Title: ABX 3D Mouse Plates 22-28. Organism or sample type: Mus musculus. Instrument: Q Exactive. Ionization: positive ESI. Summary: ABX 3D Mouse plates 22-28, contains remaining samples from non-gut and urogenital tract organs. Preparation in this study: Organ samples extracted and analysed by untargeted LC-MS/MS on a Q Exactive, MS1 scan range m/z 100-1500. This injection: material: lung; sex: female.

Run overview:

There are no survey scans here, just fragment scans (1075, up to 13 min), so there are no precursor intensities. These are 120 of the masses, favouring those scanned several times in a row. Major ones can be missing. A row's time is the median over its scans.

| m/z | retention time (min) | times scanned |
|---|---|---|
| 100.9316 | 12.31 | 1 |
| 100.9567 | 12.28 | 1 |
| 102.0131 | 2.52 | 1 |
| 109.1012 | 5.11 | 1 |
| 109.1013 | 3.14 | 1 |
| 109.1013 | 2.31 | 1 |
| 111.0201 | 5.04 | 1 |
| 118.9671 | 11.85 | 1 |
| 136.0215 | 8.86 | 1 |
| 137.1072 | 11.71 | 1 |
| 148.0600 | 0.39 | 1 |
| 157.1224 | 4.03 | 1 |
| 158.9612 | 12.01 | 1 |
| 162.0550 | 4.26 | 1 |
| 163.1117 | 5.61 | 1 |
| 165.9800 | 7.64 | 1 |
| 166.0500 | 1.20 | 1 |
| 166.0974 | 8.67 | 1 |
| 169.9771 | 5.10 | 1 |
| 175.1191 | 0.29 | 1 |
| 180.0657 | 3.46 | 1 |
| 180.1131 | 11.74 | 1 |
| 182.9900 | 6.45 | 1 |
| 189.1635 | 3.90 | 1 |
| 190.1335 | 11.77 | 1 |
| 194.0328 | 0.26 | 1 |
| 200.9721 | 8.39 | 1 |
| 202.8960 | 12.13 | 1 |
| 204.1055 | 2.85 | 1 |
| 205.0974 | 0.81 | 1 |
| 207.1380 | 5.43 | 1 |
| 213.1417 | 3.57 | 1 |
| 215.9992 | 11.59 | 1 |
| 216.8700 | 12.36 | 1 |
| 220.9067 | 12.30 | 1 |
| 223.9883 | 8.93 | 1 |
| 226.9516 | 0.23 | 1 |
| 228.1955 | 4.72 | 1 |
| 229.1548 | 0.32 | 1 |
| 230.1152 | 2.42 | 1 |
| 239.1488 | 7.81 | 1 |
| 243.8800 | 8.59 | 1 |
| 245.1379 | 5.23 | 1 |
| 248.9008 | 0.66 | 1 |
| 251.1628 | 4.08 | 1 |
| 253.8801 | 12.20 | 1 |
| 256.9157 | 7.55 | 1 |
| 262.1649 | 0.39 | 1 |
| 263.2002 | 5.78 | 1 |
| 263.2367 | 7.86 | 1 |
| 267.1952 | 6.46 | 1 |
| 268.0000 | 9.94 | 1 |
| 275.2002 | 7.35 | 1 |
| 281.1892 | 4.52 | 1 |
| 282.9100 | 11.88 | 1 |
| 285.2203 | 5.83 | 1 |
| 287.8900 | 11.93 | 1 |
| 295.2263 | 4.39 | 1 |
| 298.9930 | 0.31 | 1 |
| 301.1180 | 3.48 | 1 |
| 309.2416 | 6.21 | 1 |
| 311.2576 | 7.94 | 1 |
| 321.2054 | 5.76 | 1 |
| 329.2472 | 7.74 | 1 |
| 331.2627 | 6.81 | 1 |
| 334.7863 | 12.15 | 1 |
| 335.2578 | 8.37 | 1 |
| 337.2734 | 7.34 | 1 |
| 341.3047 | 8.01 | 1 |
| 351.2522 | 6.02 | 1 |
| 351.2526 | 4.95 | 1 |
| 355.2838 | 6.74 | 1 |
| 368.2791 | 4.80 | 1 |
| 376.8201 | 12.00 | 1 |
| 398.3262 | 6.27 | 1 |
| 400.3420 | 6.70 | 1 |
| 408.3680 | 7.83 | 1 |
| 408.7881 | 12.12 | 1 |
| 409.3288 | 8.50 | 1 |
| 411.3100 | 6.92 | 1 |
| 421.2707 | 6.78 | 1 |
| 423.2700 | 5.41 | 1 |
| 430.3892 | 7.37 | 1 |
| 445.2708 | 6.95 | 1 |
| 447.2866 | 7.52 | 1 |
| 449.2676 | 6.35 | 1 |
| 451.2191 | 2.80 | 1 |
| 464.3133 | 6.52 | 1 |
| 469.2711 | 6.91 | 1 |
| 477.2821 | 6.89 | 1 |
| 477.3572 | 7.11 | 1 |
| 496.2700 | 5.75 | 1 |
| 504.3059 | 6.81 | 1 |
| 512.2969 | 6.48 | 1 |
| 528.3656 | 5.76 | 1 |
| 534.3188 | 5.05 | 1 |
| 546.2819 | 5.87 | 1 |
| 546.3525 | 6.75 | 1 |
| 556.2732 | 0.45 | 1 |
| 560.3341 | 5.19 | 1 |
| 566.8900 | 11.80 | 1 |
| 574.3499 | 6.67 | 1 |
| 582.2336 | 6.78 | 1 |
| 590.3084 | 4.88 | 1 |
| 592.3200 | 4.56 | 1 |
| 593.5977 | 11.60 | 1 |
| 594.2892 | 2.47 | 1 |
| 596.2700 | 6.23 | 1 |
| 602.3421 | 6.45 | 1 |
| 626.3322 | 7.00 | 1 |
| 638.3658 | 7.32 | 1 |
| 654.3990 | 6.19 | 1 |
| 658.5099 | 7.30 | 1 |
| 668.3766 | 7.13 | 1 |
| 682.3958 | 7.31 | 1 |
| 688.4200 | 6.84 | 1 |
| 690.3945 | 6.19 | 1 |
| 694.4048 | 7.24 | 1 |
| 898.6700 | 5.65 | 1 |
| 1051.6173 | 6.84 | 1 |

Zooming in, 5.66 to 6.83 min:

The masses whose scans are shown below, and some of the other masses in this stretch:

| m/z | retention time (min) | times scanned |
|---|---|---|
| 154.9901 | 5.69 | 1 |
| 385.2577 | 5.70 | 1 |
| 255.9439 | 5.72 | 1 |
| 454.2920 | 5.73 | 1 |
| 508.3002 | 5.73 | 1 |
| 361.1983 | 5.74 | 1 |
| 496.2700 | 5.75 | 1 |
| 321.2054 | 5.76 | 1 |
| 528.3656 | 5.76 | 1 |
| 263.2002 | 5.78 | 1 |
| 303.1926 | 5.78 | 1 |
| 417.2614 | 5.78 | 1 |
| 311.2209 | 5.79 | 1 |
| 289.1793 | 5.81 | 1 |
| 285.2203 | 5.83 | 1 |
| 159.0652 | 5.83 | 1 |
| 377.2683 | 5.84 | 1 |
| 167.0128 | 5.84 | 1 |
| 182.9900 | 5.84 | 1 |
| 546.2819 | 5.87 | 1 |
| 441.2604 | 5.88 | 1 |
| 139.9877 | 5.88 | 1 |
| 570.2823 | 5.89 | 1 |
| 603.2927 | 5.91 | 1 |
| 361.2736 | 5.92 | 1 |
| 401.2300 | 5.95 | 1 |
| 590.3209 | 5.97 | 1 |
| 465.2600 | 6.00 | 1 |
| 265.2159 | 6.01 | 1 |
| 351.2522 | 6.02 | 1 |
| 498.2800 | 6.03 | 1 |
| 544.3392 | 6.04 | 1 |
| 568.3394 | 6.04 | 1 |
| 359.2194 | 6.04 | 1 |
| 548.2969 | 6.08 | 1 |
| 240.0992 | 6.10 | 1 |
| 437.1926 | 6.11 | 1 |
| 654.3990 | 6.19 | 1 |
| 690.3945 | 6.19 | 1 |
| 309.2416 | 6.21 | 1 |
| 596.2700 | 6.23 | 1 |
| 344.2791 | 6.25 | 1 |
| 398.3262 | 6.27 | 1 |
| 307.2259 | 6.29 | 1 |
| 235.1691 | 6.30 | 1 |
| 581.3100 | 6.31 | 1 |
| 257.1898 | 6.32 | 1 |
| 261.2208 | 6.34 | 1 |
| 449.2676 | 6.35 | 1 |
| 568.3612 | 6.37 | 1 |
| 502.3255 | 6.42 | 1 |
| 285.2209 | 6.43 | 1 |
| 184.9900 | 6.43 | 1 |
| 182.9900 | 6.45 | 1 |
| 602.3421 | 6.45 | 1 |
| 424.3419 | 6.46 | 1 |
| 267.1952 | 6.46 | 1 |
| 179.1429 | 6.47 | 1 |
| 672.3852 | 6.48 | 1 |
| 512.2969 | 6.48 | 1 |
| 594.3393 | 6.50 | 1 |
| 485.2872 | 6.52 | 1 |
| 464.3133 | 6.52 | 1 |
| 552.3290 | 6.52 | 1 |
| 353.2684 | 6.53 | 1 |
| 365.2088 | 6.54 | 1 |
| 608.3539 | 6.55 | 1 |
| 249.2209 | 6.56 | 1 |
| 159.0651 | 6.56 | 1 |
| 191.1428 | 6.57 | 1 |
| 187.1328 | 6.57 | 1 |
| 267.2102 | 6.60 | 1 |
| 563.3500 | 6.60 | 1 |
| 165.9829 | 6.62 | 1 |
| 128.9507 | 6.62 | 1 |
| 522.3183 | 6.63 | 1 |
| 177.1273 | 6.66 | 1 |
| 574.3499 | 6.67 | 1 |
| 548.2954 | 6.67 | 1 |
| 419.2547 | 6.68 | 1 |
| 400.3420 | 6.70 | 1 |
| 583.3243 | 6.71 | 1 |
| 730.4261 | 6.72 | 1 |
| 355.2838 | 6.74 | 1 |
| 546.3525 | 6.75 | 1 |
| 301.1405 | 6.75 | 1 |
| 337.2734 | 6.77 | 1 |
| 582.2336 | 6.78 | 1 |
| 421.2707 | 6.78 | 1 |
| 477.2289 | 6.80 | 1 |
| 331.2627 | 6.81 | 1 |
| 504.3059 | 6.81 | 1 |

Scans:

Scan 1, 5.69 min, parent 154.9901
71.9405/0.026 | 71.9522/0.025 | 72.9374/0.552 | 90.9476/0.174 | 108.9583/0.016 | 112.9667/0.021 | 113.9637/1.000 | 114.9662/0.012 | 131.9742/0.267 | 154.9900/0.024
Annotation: Reads as inorganic or metal-containing ion.

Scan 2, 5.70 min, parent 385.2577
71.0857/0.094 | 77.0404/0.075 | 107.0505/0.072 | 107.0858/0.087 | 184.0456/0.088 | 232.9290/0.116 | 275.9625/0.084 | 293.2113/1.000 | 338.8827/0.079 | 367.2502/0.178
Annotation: Tentative composition C21H37O6+.
Fragment ions: 71.0857: C5H11+; 107.0858: C8H11+; 293.2113: C18H29O3+ loss of C3H8O3

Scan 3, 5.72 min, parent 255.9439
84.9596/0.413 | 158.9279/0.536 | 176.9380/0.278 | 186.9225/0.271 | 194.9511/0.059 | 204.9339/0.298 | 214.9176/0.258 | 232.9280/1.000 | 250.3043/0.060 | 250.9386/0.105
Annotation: Reads as inorganic or metal-containing ion.

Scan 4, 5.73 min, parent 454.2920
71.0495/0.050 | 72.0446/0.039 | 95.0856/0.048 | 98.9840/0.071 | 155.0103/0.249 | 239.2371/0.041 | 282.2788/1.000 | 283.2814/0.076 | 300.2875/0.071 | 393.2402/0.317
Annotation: Likely the lipid LPE 16:0 (C21H44NO7P, [M+H]+).
Fragment ions: 71.0495: C4H7O+; 95.0856: C7H11+; 98.9840: H4O4P+; 155.0103: C3H8O5P+; 239.2371: C16H31O+; 282.2788: C18H36NO+; 393.2402: C19H38O6P+ loss of C2H7NO

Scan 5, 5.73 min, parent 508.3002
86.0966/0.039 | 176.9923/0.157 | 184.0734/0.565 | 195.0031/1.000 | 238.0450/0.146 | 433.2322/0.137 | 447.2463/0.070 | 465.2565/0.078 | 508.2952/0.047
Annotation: Ion C22H48NNaO8P+, likely [M+Na]+ of C22H48NO8P; structure open.
Fragment ions: 176.9923: C3H7NaO5P+; 195.0031: C3H9NaO6P+; 238.0450: C5H14NNaO6P+; 433.2322: C19H39NaO7P+ loss of C3H9NO; 508.2952: precursor

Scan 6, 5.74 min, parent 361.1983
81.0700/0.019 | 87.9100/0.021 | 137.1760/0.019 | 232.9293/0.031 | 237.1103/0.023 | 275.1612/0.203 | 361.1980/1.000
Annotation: Tentative composition C19H30NaO5+.
Fragment ions: 81.0700: C6H9+; 237.1103: C11H18NaO4+; 275.1612: C15H24NaO3+ loss of C4H6O2; 361.1980: precursor

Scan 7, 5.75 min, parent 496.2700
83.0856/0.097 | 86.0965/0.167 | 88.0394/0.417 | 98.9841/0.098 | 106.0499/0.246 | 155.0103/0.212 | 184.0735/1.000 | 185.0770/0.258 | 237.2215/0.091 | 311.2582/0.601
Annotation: Low-mass fragments fit 106.0499 C3H8NO3+, 88.0394 C3H6NO2+, 86.0965 C5H12N+, 83.0856 C6H11+.

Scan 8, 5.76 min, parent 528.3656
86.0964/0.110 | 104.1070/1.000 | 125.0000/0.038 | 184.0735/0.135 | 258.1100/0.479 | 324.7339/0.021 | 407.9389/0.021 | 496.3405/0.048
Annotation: Candidate ion formulas, none certain: C25H55NO8P+ 0.53. Top candidate: [M+H]+ of C25H54NO8P. Under C25H55NO8P+: assigned product ions: 496.3405 C24H51NO7P+, 258.1100 C8H21NO6P+, 184.0735 C5H15NO4P+, 104.1070 C5H14NO+, 86.0964 C5H12N+.

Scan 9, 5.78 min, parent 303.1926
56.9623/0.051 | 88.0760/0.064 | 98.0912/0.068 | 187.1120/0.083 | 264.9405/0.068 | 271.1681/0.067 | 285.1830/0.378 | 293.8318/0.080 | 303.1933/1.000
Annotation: A weak lead: FA 17:3;O, C17H28O3, [M+Na]+. A better scan would help confirm this.
Fragment ions: 271.1681: C16H24NaO2+ loss of CH4O; 285.1830: C17H26NaO2+ loss of H2O; 303.1933: precursor

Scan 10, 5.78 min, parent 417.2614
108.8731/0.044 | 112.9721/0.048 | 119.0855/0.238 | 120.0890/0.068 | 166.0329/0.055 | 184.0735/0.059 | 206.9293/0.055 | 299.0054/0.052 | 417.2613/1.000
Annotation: Tentative composition C23H38NaO5+. A better scan would help confirm this.

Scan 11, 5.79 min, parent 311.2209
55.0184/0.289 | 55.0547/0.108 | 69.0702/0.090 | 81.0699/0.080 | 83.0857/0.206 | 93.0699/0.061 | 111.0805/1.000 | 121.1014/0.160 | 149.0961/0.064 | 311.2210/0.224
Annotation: Tentative composition C18H31O4+. A better scan would help confirm this.
Fragment ions: 55.0184: C3H3O+; 55.0547: C4H7+; 69.0702: C5H9+; 81.0699: C6H9+; 83.0857: C6H11+; 93.0699: C7H9+; 111.0805: C7H11O+; 121.1014: C9H13+; 149.0961: C10H13O+; 311.2210: precursor

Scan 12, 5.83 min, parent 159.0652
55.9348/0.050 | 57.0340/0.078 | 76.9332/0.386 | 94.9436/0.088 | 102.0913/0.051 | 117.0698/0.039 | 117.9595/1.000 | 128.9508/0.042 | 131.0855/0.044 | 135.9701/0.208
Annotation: Tentative composition C7H11O4+. A better scan would help confirm this. Much of the strong signal is not assigned to this ion.

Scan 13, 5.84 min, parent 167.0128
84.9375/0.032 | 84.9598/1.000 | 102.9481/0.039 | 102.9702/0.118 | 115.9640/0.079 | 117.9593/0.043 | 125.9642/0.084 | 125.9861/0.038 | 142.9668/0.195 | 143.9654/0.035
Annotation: Reads as inorganic or metal-containing ion.

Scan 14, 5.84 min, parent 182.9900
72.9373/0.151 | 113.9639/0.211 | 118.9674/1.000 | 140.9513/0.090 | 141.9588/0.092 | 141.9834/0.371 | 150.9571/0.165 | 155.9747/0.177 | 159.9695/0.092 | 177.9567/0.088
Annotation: Reads as inorganic or metal-containing ion.

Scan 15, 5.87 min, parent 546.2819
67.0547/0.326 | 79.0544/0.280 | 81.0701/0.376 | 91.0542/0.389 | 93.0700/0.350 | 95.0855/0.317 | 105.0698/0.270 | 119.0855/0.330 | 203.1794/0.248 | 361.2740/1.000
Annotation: A weak lead: LPS 20:4, C26H44NO9P, [M+H]+.
Fragment ions: 67.0547: C5H7+; 79.0544: C6H7+; 81.0701: C6H9+; 91.0542: C7H7+; 93.0700: C7H9+; 95.0855: C7H11+; 105.0698: C8H9+; 119.0855: C9H11+; 203.1794: C15H23+; 361.2740: C23H37O3+

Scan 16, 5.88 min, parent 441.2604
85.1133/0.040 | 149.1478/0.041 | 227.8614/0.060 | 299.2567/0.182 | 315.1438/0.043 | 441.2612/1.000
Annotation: Tentative composition C25H38NaO5+. A better scan would help confirm this.

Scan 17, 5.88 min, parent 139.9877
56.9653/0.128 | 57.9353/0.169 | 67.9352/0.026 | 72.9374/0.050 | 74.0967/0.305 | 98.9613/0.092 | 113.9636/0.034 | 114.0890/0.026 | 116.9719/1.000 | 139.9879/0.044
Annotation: Reads as inorganic or metal-containing ion.

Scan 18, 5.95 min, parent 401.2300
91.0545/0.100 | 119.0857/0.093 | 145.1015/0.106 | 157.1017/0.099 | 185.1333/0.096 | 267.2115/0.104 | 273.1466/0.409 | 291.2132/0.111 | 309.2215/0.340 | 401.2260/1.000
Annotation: Candidate ion formulas, none certain: C22H32F3O3+ 0.23. Low-mass fragments fit 157.1017 C12H13+, 145.1015 C11H13+, 119.0857 C9H11+, 91.0545 C7H7+.

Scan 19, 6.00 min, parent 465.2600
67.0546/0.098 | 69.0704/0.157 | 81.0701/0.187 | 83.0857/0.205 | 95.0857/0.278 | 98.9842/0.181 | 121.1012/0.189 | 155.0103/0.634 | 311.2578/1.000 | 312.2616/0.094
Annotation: A weak lead: LPG 16:1, C22H43O9P, [M+H-H2O]+.
Fragment ions: 67.0546: C5H7+; 69.0704: C5H9+; 81.0701: C6H9+; 83.0857: C6H11+; 95.0857: C7H11+; 98.9842: H4O4P+; 121.1012: C9H13+; 155.0103: C3H8O5P+; 311.2578: C19H35O3+

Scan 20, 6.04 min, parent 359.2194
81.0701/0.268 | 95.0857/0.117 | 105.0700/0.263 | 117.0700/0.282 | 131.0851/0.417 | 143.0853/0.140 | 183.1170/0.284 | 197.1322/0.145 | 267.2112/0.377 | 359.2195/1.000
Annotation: Tentative composition C20H32NaO4+. A better scan would help confirm this.
Fragment ions: 81.0701: C6H9+; 95.0857: C7H11+; 105.0700: C8H9+; 117.0700: C9H9+; 131.0851: C10H11+; 143.0853: C11H11+; 183.1170: C14H15+; 197.1322: C15H17+; 267.2112: C20H27+; 359.2195: precursor

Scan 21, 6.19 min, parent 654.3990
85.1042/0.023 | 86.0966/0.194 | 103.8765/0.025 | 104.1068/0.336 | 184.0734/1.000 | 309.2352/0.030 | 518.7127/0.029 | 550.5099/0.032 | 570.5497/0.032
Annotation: Candidate ion formulas, none certain: C38H56NO8+ 0.35. Low-mass fragments fit 104.1068 C5H14NO+, 86.0966 C5H12N+.

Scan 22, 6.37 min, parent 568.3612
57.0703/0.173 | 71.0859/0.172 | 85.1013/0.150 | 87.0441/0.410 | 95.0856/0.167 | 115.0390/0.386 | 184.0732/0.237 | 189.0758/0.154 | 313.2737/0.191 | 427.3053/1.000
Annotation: A weak lead: PC 19:0;O, C27H54NO9P, [M+H]+. Another ion of the same compound would help confirm this.
Fragment ions: 57.0703: C4H9+; 71.0859: C5H11+; 85.1013: C6H13+; 87.0441: C4H7O2+; 95.0856: C7H11+; 115.0390: C5H7O3+; 184.0732: C5H15NO4P+; 189.0758: C8H13O5+; 313.2737: C19H37O3+; 427.3053: C24H43O6+

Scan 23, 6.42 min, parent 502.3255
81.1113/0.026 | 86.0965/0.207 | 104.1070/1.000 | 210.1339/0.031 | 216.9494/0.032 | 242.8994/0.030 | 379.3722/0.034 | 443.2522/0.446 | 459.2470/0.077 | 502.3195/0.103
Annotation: Ion C24H50NNaO6P+, likely [M+Na]+ of C24H50NO6P; structure open.
Fragment ions: 86.0965: C5H12N+; 104.1070: C5H14NO+; 443.2522: C21H41NaO6P+ loss of C3H9N

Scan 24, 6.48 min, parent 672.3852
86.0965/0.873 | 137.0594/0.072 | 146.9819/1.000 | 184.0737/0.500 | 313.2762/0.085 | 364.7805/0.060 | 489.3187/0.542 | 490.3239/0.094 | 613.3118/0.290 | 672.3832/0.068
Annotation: Likely the lipid PC 24:2;O2 (C32H60NO10P, [M+Na]+).
Fragment ions: 86.0965: C5H12N+; 137.0594: C8H9O2+; 146.9819: C2H5NaO4P+; 613.3118: C29H51NaO10P+ loss of C3H9N; 672.3832: precursor

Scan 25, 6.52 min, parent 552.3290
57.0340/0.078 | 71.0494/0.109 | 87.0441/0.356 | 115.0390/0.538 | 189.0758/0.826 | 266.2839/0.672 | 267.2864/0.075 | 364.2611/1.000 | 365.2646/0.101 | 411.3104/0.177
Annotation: Tentative composition C26H51NO9P+.
Fragment ions: 57.0340: C3H5O+; 71.0494: C4H7O+; 87.0441: C4H7O2+; 115.0390: C5H7O3+; 189.0758: C8H13O5+; 266.2839: C18H36N+; 364.2611: C18H39NO4P+; 411.3104: C24H43O5+

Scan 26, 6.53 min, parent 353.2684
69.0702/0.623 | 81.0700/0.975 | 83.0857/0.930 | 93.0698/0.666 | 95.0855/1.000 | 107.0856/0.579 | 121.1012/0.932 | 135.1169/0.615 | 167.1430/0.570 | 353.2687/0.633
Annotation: A weak lead: MG 18:2;O, C21H38O5, [M+H-H2O]+.
Fragment ions: 69.0702: C5H9+; 81.0700: C6H9+; 83.0857: C6H11+; 93.0698: C7H9+; 95.0855: C7H11+; 107.0856: C8H11+; 121.1012: C9H13+; 135.1169: C10H15+; 167.1430: C11H19O+; 353.2687: precursor

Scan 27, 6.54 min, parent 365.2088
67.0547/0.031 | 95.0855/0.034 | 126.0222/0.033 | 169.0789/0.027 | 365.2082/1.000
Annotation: Tentative composition C22H30NaO3+.
Fragment ions: 67.0547: C5H7+; 95.0855: C7H11+; 365.2082: precursor
Ranked candidates for C22H30O3 [M+Na]+: CC12CCC(=O)C=C1CCC1C2CCC2(C)C1CCC21CCC(=O)O1: 0.11; CC1CC2(C)C(CCC23CCC(=O)O3)C2CCC3=C(CCC(=O)C3)C12: 0.04; CC12CCC3C(CC(=O)C45CC4CCC35C)C1CCC21CCC(=O)O1: 0.03; something else: 0.82

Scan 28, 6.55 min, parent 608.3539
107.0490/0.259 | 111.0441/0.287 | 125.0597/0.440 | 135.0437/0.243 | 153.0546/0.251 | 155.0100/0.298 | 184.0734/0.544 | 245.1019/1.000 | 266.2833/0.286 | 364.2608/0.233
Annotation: Tentative composition C27H56NNaO10P+. Another ion of the same compound would help confirm this.
Fragment ions: 107.0490: C7H7O+; 111.0441: C6H7O2+; 125.0597: C7H9O2+; 135.0437: C8H7O2+; 153.0546: C8H9O3+; 245.1019: C11H17O6+; 266.2833: C18H36N+; 364.2608: C18H39NO4P+

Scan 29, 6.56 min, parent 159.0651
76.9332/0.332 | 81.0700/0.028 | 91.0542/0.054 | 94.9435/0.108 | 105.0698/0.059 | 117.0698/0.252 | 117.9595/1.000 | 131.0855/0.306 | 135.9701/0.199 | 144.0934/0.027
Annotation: Tentative composition C7H11O4+. A better scan would help confirm this. Much of the strong signal is not assigned to this ion.

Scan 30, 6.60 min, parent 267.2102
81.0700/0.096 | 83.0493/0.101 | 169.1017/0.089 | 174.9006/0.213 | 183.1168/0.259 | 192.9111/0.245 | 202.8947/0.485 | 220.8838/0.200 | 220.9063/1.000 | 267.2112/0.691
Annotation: Ion formula C20H27+; adduct and structure open. A better scan would help confirm this. Much of the strong signal is not assigned to this ion.

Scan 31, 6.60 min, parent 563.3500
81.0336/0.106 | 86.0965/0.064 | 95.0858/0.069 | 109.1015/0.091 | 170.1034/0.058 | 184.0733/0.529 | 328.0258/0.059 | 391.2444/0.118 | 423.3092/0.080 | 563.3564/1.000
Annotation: Low-mass fragments fit 170.1034 C6H12N5O+, 109.1015 C8H13+, 95.0858 C7H11+, 86.0965 C5H12N+, 81.0336 C5H5O+.

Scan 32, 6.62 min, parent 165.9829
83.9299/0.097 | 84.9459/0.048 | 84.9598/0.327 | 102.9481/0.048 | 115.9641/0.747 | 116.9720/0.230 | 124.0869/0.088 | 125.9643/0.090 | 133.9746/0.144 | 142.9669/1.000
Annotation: Reads as inorganic or metal-containing ion.

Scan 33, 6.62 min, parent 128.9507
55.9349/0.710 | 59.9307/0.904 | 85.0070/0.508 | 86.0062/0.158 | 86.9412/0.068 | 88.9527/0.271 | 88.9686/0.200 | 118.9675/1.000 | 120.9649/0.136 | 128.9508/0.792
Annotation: Reads as inorganic or metal-containing ion.

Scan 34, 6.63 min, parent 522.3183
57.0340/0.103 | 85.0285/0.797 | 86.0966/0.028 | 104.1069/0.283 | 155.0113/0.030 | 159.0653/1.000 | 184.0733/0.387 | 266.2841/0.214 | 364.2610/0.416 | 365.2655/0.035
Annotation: A weak lead: PE O-20:2;O, C25H48NO8P, [M+H]+.
Fragment ions: 57.0340: C3H5O+; 85.0285: C4H5O2+; 104.1069: C5H14NO+; 159.0653: C7H11O4+; 184.0733: C5H15NO4P+; 266.2841: C18H36N+; 364.2610: C18H39NO4P+

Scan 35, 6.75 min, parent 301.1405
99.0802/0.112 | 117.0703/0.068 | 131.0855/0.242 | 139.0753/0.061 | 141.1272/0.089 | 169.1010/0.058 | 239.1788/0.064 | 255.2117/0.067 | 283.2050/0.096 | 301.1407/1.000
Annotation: Tentative composition C16H22NaO4+. A better scan would help confirm this.
Fragment ions: 99.0802: C6H11O+; 117.0703: C9H9+; 131.0855: C10H11+; 139.0753: C8H11O2+; 141.1272: C9H17O+; 169.1010: C13H13+; 301.1407: precursor

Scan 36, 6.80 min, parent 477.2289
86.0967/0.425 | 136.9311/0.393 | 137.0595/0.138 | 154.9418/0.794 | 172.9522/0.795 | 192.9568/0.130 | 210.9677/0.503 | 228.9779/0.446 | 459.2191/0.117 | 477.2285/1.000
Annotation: Mass differences fit H2O to 459.2191. Low-mass fragments fit 86.0967 C5H12N+.

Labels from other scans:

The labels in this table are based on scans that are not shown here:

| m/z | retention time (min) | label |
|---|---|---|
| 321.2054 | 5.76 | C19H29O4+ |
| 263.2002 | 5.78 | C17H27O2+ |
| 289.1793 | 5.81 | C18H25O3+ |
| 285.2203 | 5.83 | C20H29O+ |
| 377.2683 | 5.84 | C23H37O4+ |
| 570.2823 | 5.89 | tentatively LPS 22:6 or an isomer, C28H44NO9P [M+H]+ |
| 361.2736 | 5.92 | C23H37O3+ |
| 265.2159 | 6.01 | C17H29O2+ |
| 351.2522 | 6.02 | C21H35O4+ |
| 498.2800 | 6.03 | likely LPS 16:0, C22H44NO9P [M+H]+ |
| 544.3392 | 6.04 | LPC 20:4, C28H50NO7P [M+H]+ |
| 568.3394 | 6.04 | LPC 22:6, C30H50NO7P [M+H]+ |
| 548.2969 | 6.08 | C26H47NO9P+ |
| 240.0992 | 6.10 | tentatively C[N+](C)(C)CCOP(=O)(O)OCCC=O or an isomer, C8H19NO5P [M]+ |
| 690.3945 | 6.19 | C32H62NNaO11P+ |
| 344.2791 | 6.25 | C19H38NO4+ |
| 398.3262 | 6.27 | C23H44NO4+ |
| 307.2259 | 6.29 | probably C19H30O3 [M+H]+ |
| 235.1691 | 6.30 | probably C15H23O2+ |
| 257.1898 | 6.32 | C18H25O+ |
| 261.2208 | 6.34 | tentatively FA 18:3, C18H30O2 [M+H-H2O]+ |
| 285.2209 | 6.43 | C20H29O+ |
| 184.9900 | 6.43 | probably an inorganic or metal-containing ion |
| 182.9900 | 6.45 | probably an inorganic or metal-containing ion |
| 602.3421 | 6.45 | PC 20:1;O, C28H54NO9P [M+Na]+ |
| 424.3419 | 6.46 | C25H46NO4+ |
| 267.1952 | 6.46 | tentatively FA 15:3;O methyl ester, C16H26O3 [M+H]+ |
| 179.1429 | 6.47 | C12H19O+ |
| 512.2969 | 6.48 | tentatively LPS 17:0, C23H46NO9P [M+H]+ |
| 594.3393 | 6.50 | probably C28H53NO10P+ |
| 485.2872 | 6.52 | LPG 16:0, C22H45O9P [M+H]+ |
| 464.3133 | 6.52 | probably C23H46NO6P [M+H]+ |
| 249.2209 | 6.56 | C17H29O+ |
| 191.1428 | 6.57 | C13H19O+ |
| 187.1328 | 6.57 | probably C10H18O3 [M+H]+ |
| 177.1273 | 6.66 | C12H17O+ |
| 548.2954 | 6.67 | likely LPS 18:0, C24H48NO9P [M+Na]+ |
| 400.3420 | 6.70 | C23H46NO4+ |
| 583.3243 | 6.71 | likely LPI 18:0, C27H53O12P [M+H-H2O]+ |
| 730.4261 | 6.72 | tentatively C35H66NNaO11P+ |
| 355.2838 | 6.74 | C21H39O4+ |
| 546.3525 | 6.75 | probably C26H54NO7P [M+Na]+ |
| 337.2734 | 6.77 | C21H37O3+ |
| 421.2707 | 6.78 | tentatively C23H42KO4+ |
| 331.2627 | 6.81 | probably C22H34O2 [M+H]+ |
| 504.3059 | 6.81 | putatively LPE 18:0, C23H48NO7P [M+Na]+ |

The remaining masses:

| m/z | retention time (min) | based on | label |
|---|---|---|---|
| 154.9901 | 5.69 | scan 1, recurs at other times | probably an inorganic or metal-containing ion (perhaps background, or a peak's tail) |
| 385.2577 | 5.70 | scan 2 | tentatively C21H37O6+ |
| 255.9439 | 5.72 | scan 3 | probably an inorganic or metal-containing ion |
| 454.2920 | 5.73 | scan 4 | likely LPE 16:0, C21H44NO7P [M+H]+ |
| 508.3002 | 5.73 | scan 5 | probably C22H48NO8P [M+Na]+ |
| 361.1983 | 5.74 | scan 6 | tentatively C19H30NaO5+ |
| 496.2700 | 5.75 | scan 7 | unknown |
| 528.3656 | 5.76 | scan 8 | unknown |
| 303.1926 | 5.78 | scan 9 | tentatively FA 17:3;O, C17H28O3 [M+Na]+ |
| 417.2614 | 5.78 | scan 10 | tentatively C23H38NaO5+ |
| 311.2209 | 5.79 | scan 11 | tentatively C18H31O4+ |
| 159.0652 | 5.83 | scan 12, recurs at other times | tentatively C7H11O4+ (the spectrum may be mixed) (perhaps background, or a peak's tail) |
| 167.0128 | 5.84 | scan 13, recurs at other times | probably an inorganic or metal-containing ion (perhaps background, or a peak's tail) |
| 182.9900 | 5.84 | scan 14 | probably an inorganic or metal-containing ion |
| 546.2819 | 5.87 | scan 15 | tentatively LPS 20:4, C26H44NO9P [M+H]+ |
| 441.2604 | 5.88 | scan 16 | tentatively C25H38NaO5+ |
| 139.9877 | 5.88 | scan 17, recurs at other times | probably an inorganic or metal-containing ion (perhaps background, or a peak's tail) |
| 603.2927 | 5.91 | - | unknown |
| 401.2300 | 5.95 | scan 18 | unknown |
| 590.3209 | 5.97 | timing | probably [M+Na]+ of the molecule that gives 568.3394 (LPC 22:6) |
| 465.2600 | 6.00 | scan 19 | tentatively LPG 16:1, C22H43O9P [M+H-H2O]+ |
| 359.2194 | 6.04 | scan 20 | tentatively C20H32NaO4+ |
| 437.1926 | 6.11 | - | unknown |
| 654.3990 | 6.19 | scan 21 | unknown |
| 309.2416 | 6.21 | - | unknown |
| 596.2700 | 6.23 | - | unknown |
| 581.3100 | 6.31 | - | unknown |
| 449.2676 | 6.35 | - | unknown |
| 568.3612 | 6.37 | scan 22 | tentatively PC 19:0;O, C27H54NO9P [M+H]+ |
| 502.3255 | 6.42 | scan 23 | probably C24H50NO6P [M+Na]+ |
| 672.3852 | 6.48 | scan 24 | likely PC 24:2;O2, C32H60NO10P [M+Na]+ |
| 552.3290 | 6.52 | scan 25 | tentatively C26H51NO9P+ |
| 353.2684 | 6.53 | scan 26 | tentatively MG 18:2;O, C21H38O5 [M+H-H2O]+ |
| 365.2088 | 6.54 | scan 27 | tentatively C22H30NaO3+ |
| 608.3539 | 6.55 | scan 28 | tentatively C27H56NNaO10P+ |
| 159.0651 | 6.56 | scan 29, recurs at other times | tentatively C7H11O4+ (the spectrum may be mixed) (perhaps background, or a peak's tail) |
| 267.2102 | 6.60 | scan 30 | probably C20H27+ (the spectrum may be mixed) |
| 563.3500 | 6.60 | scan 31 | unknown |
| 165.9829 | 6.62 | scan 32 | probably an inorganic or metal-containing ion |
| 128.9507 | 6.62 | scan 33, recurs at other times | probably an inorganic or metal-containing ion (perhaps background, or a peak's tail) |
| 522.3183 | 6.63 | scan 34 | tentatively PE O-20:2;O, C25H48NO8P [M+H]+ |
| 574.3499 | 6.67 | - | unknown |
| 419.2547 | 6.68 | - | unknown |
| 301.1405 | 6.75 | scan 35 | tentatively C16H22NaO4+ |
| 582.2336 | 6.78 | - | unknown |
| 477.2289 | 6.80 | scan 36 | unknown |

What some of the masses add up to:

- At 6.04 min, 2 masses probably come from one molecule, LPC 22:6 (C30H50NO7P): 568.3394 [M+H]+ and 590.3209 [M+Na]+.